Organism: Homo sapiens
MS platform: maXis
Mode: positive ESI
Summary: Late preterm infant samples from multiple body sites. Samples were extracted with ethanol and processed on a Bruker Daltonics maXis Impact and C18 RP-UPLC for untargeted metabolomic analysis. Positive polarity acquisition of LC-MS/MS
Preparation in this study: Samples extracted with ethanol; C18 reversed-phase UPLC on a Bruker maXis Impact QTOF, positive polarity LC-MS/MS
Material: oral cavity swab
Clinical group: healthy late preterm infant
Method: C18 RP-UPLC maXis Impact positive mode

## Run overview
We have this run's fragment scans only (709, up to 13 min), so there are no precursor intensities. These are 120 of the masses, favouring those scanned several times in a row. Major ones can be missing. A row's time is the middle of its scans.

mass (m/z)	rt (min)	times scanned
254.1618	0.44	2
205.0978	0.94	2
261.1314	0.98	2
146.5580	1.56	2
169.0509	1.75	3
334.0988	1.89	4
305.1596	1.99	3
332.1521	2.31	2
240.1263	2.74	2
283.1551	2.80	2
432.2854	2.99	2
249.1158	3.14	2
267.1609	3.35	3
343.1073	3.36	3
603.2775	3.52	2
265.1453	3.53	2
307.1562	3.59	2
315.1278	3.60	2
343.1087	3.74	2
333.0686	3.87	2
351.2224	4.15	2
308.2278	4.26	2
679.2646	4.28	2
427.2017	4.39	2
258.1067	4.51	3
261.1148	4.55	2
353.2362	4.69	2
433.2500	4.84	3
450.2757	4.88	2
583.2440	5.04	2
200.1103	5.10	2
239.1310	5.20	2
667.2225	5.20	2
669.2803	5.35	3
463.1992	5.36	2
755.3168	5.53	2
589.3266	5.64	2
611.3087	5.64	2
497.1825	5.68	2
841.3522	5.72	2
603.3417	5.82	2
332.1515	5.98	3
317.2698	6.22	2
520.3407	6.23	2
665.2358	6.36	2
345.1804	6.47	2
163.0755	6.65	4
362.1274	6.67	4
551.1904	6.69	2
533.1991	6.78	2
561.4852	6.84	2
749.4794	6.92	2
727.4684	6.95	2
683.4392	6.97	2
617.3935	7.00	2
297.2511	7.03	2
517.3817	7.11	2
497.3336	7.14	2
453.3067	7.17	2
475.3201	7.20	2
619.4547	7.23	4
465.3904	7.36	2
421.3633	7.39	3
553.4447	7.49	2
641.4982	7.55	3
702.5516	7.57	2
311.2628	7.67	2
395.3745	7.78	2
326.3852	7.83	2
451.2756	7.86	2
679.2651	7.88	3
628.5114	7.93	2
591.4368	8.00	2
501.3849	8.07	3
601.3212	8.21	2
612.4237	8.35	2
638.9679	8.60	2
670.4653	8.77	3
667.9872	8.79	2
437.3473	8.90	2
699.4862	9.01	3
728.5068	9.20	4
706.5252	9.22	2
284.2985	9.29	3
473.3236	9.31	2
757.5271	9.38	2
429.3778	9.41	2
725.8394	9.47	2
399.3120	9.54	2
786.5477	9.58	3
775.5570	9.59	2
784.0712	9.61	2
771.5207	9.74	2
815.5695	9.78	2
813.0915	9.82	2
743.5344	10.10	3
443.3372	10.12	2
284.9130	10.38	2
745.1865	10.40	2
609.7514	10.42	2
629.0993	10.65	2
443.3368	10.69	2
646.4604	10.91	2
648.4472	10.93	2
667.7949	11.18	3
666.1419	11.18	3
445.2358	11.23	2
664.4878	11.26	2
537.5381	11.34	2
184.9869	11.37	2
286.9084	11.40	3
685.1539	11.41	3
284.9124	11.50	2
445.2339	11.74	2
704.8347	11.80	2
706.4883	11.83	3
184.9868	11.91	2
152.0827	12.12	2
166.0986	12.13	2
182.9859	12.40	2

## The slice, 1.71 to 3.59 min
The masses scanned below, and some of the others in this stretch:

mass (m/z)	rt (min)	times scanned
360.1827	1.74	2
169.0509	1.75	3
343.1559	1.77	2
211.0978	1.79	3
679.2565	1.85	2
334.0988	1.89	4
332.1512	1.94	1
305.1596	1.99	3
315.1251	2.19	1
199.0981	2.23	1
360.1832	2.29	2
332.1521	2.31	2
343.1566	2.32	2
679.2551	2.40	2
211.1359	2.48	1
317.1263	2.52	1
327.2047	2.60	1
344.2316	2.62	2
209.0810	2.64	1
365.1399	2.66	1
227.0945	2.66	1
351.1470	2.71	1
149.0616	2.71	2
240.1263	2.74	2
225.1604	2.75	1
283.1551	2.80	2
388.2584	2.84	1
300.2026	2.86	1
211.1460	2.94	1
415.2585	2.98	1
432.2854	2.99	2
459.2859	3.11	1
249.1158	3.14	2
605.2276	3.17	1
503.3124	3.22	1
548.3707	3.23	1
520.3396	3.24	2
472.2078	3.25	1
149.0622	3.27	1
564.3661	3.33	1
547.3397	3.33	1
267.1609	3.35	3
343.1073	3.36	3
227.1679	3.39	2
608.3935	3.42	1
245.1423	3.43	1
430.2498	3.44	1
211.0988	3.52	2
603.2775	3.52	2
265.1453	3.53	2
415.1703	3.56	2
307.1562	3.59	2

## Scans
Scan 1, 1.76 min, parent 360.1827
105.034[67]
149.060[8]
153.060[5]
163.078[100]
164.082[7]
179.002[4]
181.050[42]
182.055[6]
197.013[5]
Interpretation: Peaks explained: 181.050 C9H9O4+, 149.060 C9H9O2+, 105.034 C7H5O+. The ion is C20H26NO5+. Likely class: Benzene and substituted derivatives.

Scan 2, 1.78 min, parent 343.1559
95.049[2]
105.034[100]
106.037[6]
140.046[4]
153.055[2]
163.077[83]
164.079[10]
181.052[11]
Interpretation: Peaks explained: 163.077 C10H11O2+, 105.034 C7H5O+. Tentatively Di(propylene glycol) dibenzoate, CC(COCC(C)OC(=O)c1ccccc1)OC(=O)c1ccccc1 (C20H22O5, [M+H]+). Likely class: Benzene and substituted derivatives.
Structure candidates for C20H22O5 [M+H]+, most likely first:
Di(propylene glycol) dibenzoate, CC(COCC(C)OC(=O)c1ccccc1)OC(=O)c1ccccc1 (60%)
2-(2-benzoyloxypropoxy)propyl benzoate, CC(COC(=O)c1ccccc1)OCC(C)OC(=O)c1ccccc1 (11%)
3-(3-benzoyloxypropoxy)propyl benzoate, O=C(OCCCOCCCOC(=O)c1ccccc1)c1ccccc1 (10%)
2-(1-benzoyloxypropan-2-yloxy)propyl benzoate, CC(COC(=O)c1ccccc1)OC(C)COC(=O)c1ccccc1 (9%)
none of these (10%)

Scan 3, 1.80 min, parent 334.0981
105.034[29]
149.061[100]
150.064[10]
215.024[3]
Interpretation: No confident match or formula.

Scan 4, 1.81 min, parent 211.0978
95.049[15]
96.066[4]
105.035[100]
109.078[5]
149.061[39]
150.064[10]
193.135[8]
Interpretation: Likely 2-(2-Hydroxyethoxy)ethyl benzoate, O=C(OCCOCCO)c1ccccc1 (C11H14O4, [M+H]+). Likely class: Benzene and substituted derivatives.
Structure candidates for C11H14O4 [M+H]+, most likely first:
2-(2-Hydroxyethoxy)ethyl benzoate, O=C(OCCOCCO)c1ccccc1 (74%)
none of these (26%)

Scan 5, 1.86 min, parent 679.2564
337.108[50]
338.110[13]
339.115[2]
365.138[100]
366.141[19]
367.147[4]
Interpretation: Formula candidates: C33H43O15+ 0.27; C28H43N2O17+ 0.10; C40H39O10+ 0.09.

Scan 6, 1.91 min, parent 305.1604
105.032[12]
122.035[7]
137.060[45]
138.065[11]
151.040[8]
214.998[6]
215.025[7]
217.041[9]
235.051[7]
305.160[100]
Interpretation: Ion formula probably C12H26NaO7+. Another ion of the same compound would help confirm this.

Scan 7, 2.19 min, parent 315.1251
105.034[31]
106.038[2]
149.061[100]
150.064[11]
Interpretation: Fragment formulas: 149.061 C9H9O2+, 105.034 C7H5O+. [M+H]+ of C18H18O5; probably Diethylene glycol dibenzoate, O=C(OCCOCCOC(=O)c1ccccc1)c1ccccc1 or a near isomer.
Structure candidates for C18H18O5 [M+H]+, most likely first:
Diethylene glycol dibenzoate, O=C(OCCOCCOC(=O)c1ccccc1)c1ccccc1 (48%)
none of these (52%)

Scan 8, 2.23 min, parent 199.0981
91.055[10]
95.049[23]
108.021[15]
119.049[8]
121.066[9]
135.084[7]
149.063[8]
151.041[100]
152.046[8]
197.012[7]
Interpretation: Assigned product ions: 121.066 C8H9O+, 95.049 C6H7O+, 91.055 C7H7+. C10H15O4+; most likely C10H14O4 as [M+H]+. No structure assigned. Much of the strong signal is not assigned to this ion.

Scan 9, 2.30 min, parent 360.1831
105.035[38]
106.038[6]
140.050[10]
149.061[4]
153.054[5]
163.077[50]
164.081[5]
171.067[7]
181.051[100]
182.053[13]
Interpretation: Tentatively Di(propylene glycol) dibenzoate, CC(COCC(C)OC(=O)c1ccccc1)OC(=O)c1ccccc1 (C20H22O5, [M+NH4]+). This scan alone may not settle the call.
Structure candidates for C20H22O5 [M+NH4]+, most likely first:
Di(propylene glycol) dibenzoate, CC(COCC(C)OC(=O)c1ccccc1)OC(=O)c1ccccc1 (56%)
3-(3-benzoyloxypropoxy)propyl benzoate, O=C(OCCCOCCCOC(=O)c1ccccc1)c1ccccc1 (9%)
2-(2-benzoyloxypropoxy)propyl benzoate, CC(COC(=O)c1ccccc1)OCC(C)OC(=O)c1ccccc1 (9%)
none of these (26%)

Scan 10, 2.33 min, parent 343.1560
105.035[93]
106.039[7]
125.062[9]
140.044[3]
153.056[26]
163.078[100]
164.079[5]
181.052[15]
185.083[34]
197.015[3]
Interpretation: Fragments: 185.083 C9H13O4+, 153.056 C8H9O3+, 125.062 C7H9O2+, 105.035 C7H5O+. The ion is C20H23O5+.

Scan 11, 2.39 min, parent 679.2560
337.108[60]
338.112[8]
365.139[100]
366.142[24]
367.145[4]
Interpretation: Formula candidates: C33H43O15+ 0.22; C40H39O10+ 0.10; C31H44NaO15+ 0.09.

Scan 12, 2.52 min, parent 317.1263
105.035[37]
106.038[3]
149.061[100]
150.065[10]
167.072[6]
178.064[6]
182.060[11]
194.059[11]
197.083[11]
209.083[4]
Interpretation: Likely Diethylene glycol dibenzoate, O=C(OCCOCCOC(=O)c1ccccc1)c1ccccc1 (C18H18O5, [M+H]+). What was isolated is the M+2 isotope of that ion.

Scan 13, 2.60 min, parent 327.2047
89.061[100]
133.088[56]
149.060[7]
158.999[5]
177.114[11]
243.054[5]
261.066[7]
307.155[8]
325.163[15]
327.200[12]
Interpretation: Best structure, with high confidence: heptaethylene glycol, OCCOCCOCCOCCOCCOCCOCCO (C14H30O8, [M+H]+). Likely class: Organooxygen compounds.
Structure candidates for C14H30O8 [M+H]+, most likely first:
heptaethylene glycol, OCCOCCOCCOCCOCCOCCOCCO (96%)
none of these (4%)

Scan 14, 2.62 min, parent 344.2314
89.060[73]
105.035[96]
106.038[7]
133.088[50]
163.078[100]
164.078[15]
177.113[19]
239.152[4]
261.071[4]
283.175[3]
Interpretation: Comes out with scan 13, and together they fit one molecule, C14H30O8, as [M+H]+ there and [M+NH4]+ here. Assigned ions: 177.113 C8H17O4+, 163.078 C10H11O2+, 133.088 C6H13O3+, 105.035 C7H5O+, 89.060 C4H9O2+. Likely heptaethylene glycol, OCCOCCOCCOCCOCCOCCOCCO (C14H30O8, [M+NH4]+). Likely class: Organooxygen compounds.
Structure candidates for C14H30O8 [M+NH4]+, most likely first:
heptaethylene glycol, OCCOCCOCCOCCOCCOCCOCCO (88%)
none of these (12%)

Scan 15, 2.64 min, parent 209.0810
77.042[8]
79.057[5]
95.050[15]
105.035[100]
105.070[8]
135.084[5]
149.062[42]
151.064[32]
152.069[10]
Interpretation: Fragment formulas: 105.070 C8H9+, 105.035 C7H5O+, 95.050 C6H7O+. C11H13O4+; most likely C11H12O4 as [M+H]+. No structure assigned.

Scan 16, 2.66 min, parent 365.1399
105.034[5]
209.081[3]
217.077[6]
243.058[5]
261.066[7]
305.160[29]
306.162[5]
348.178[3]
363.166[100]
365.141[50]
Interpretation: Ion formula probably C20H22NaO5+. Another ion of the same compound would help confirm this. Much of the strong signal is not assigned to this ion.

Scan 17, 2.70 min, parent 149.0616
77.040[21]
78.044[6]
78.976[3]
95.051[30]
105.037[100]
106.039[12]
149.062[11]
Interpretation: Formula candidates: C6H13O2S+ 0.15.

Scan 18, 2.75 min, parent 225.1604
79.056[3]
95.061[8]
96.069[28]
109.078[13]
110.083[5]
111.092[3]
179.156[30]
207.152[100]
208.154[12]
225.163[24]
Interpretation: Mass differences fit CH2O2 to 179.156. Fragments: 179.156 C11H19N2+, 109.078 C6H9N2+, 95.061 C5H7N2+. The ion is C12H21N2O2+.

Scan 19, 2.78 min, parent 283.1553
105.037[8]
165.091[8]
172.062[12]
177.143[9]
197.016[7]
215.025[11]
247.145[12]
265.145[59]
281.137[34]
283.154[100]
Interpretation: Mass differences fit H2O to 265.145. Ion formula probably C15H23O5+. This scan alone may not settle the call.

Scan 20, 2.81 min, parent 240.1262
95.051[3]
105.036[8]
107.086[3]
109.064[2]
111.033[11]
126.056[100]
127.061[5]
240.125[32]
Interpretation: Assigned ions: 126.056 C6H8NO2+, 105.036 C7H5O+. C12H18NO4+; most likely C12H17NO4 as [M+H]+. No structure assigned.

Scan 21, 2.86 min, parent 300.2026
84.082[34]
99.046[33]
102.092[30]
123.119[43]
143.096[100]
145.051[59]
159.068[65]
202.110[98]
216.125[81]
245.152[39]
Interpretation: Fragments with one fitting formula: 123.119 C9H15+, 99.046 C5H7O2+, 84.082 C5H10N+.

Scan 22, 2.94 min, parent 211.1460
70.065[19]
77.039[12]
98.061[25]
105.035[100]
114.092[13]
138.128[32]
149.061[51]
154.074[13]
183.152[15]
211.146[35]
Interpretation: Mass differences fit CO to 183.152. Ion formula probably C11H19N2O2+. This scan alone may not settle the call.

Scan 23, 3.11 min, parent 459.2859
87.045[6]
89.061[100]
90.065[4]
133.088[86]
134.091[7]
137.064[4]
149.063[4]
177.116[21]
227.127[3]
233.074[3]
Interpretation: Fragment formulas: 133.088 C6H13O3+, 89.061 C4H9O2+, 87.045 C4H7O2+. Likely decaethylene glycol, OCCOCCOCCOCCOCCOCCOCCOCCOCCOCCO (C20H42O11, [M+H]+). Likely class: Organooxygen compounds.
Structure candidates for C20H42O11 [M+H]+, most likely first:
decaethylene glycol, OCCOCCOCCOCCOCCOCCOCCOCCOCCOCCO (86%)
none of these (14%)

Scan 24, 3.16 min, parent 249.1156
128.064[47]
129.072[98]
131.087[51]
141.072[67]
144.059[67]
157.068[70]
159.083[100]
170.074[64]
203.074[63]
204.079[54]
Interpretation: Mass differences fit C2H6O to 203.074. The ion is C14H17O4+. This scan alone may not settle the call.

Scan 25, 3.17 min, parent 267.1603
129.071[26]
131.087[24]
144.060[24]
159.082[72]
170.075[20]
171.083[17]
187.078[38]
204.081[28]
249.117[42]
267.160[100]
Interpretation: Ion formula probably C15H23O4+. This scan alone may not settle the call. Much of the strong signal is not assigned to this ion.

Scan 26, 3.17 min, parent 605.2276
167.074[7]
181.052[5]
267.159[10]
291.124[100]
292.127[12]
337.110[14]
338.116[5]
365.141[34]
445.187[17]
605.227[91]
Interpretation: [M+Na]+ of C28H38O13; probably Lyoniresinol 9'-glucoside, COc1cc(C2c3c(cc(OC)c(O)c3OC)CC(CO)C2COC2OC(CO)C(O)C(O)C2O)cc(OC)c1O or a near isomer. Likely class: Lignan glycosides.

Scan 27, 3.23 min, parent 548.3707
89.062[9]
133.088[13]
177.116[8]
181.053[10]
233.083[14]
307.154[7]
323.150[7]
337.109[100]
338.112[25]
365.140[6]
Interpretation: Ion formula probably C24H54NO12+. This scan alone may not settle the call. Much of the strong signal is not assigned to this ion.

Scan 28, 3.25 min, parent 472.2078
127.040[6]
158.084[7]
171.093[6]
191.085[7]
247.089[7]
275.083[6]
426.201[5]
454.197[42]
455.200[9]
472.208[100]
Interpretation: Mass differences fit H2O to 454.197, CH2O2 to 426.201. Formula candidates: C28H30N3O2S+ 0.08.

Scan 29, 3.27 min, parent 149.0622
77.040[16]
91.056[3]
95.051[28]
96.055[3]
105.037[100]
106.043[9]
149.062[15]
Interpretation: Formula candidates: C6H13O2S+ 0.58. Under C6H13O2S+: peaks explained: 105.037 C4H9OS+, 95.051 C6H7O+, 77.040 C6H5+.

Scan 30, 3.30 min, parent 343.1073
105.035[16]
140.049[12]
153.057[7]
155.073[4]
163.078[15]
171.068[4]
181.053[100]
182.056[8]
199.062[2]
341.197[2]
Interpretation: Formula candidates: C18H16FN2O4+ 0.56; C13H19N4O5S+ 0.10. If right, neutral C18H15FN2O4, [M+H]+.

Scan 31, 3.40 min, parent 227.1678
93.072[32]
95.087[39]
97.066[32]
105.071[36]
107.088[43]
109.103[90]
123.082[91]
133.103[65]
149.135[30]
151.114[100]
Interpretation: Assigned product ions: 133.103 C10H13+, 123.082 C8H11O+, 109.103 C8H13+, 105.071 C8H9+, 97.066 C6H9O+, 95.087 C7H11+. C13H23O3+; most likely C13H22O3 as [M+H]+. No structure assigned.

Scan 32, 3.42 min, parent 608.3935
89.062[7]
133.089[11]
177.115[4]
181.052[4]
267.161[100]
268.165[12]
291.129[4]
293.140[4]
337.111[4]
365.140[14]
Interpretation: Likely HO-PEG13-OH, OCCOCCOCCOCCOCCOCCOCCOCCOCCOCCOCCOCCOCCO (C26H54O14, [M+NH4]+). This scan alone may not settle the call.
Structure candidates for C26H54O14 [M+NH4]+, most likely first:
HO-PEG13-OH, OCCOCCOCCOCCOCCOCCOCCOCCOCCOCCOCCOCCOCCO (85%)
none of these (15%)

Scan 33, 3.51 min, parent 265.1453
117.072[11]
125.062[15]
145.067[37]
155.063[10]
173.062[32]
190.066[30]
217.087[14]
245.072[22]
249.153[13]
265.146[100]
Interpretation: Ion formula probably C15H21O4+. This scan alone may not settle the call.

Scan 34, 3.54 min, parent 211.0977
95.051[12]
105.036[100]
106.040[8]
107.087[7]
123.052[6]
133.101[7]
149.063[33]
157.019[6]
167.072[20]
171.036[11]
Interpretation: Fragment formulas: 167.072 C9H11O3+, 133.101 C10H13+, 107.087 C8H11+, 105.036 C7H5O+, 95.051 C6H7O+. Tentatively 2-(2-Hydroxyethoxy)ethyl benzoate, O=C(OCCOCCO)c1ccccc1 or a related isomer (C11H14O4, [M+H]+). Likely class: Benzene and substituted derivatives.
Structure candidates for C11H14O4 [M+H]+, most likely first:
2-(2-Hydroxyethoxy)ethyl benzoate, O=C(OCCOCCO)c1ccccc1 (39%)
none of these (61%)

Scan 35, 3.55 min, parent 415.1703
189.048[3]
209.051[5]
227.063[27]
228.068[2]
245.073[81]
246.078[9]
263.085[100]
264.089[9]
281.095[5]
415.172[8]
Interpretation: Formula candidates: C22H27N2O4S+ 0.37.

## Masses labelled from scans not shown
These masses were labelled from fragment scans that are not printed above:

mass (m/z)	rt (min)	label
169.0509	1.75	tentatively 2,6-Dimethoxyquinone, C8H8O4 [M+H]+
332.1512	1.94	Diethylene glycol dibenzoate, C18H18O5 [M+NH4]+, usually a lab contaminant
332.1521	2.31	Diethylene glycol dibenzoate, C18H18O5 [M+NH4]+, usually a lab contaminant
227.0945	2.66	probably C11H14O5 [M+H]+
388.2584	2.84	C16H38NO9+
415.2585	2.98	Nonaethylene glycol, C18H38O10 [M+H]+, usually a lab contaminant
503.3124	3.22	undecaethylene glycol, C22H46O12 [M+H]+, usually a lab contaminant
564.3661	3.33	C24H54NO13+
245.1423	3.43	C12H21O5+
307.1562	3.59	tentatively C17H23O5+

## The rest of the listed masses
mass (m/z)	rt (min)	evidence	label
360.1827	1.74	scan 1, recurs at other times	C20H26NO5+ (perhaps background, or a peak's tail)
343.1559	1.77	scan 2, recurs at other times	tentatively Di(propylene glycol) dibenzoate, C20H22O5 [M+H]+, usually a lab contaminant (perhaps background, or a peak's tail)
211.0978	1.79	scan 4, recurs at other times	likely 2-(2-Hydroxyethoxy)ethyl benzoate, C11H14O4 [M+H]+, usually a lab contaminant (perhaps background, or a peak's tail)
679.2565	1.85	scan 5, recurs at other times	no label (perhaps background, or a peak's tail)
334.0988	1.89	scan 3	no label
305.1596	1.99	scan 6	tentatively C12H26NaO7+
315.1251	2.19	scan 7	likely Diethylene glycol dibenzoate or an isomer, C18H18O5 [M+H]+, usually a lab contaminant
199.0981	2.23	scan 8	probably C10H14O4 [M+H]+ (the spectrum may be mixed)
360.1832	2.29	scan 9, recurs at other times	tentatively Di(propylene glycol) dibenzoate, C20H22O5 [M+NH4]+, usually a lab contaminant (perhaps background, or a peak's tail)
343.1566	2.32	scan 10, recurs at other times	C20H23O5+ (perhaps background, or a peak's tail)
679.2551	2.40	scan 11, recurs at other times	no label (perhaps background, or a peak's tail)
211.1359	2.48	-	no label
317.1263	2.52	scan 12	perhaps an isotope peak of C18H19O5+
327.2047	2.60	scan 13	heptaethylene glycol, C14H30O8 [M+H]+, usually a lab contaminant
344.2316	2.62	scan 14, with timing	probably [M+NH4]+ of the molecule that gives 327.2047 (heptaethylene glycol), usually a lab contaminant
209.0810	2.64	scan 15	probably C11H12O4 [M+H]+
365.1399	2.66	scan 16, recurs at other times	tentatively C20H22NaO5+ (the spectrum may be mixed) (perhaps background, or a peak's tail)
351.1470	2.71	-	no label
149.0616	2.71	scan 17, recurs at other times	no label (perhaps background, or a peak's tail)
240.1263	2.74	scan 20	probably C12H17NO4 [M+H]+
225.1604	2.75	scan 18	probably C12H21N2O2+
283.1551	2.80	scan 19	tentatively C15H23O5+
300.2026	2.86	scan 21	no label
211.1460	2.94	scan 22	tentatively C11H19N2O2+
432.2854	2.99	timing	probably [M+NH4]+ of the molecule that gives 415.2585 (Nonaethylene glycol), usually a lab contaminant
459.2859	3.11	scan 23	likely decaethylene glycol, C20H42O11 [M+H]+, usually a lab contaminant
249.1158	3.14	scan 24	probably C14H17O4+
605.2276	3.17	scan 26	likely Lyoniresinol 9'-glucoside or an isomer, C28H38O13 [M+Na]+
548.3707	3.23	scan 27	tentatively C24H54NO12+ (the spectrum may be mixed)
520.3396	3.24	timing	probably [M+NH4]+ of the molecule that gives 503.3124 (undecaethylene glycol), usually a lab contaminant
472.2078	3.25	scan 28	no label
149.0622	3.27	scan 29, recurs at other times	no label (perhaps background, or a peak's tail)
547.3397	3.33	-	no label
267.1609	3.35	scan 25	tentatively C15H23O4+ (the spectrum may be mixed)
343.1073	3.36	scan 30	no label
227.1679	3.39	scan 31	probably C13H22O3 [M+H]+
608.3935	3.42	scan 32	likely HO-PEG13-OH, C26H54O14 [M+NH4]+, usually a lab contaminant
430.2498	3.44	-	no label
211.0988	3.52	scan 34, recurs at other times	tentatively 2-(2-Hydroxyethoxy)ethyl benzoate or an isomer, C11H14O4 [M+H]+, usually a lab contaminant (perhaps background, or a peak's tail)
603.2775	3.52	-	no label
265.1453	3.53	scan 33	tentatively C15H21O4+
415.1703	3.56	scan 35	no label

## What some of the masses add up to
- At 2.60 min, 2 masses probably come from one molecule, heptaethylene glycol (C14H30O8), usually a lab contaminant: 327.2047 [M+H]+ and 344.2316 [M+NH4]+.
- At 2.98 min, 2 masses probably come from one molecule, Nonaethylene glycol (C18H38O10), usually a lab contaminant: 415.2585 [M+H]+ and 432.2854 [M+NH4]+.
- At 3.22 min, 2 masses probably come from one molecule, undecaethylene glycol (C22H46O12), usually a lab contaminant: 503.3124 [M+H]+ and 520.3396 [M+NH4]+.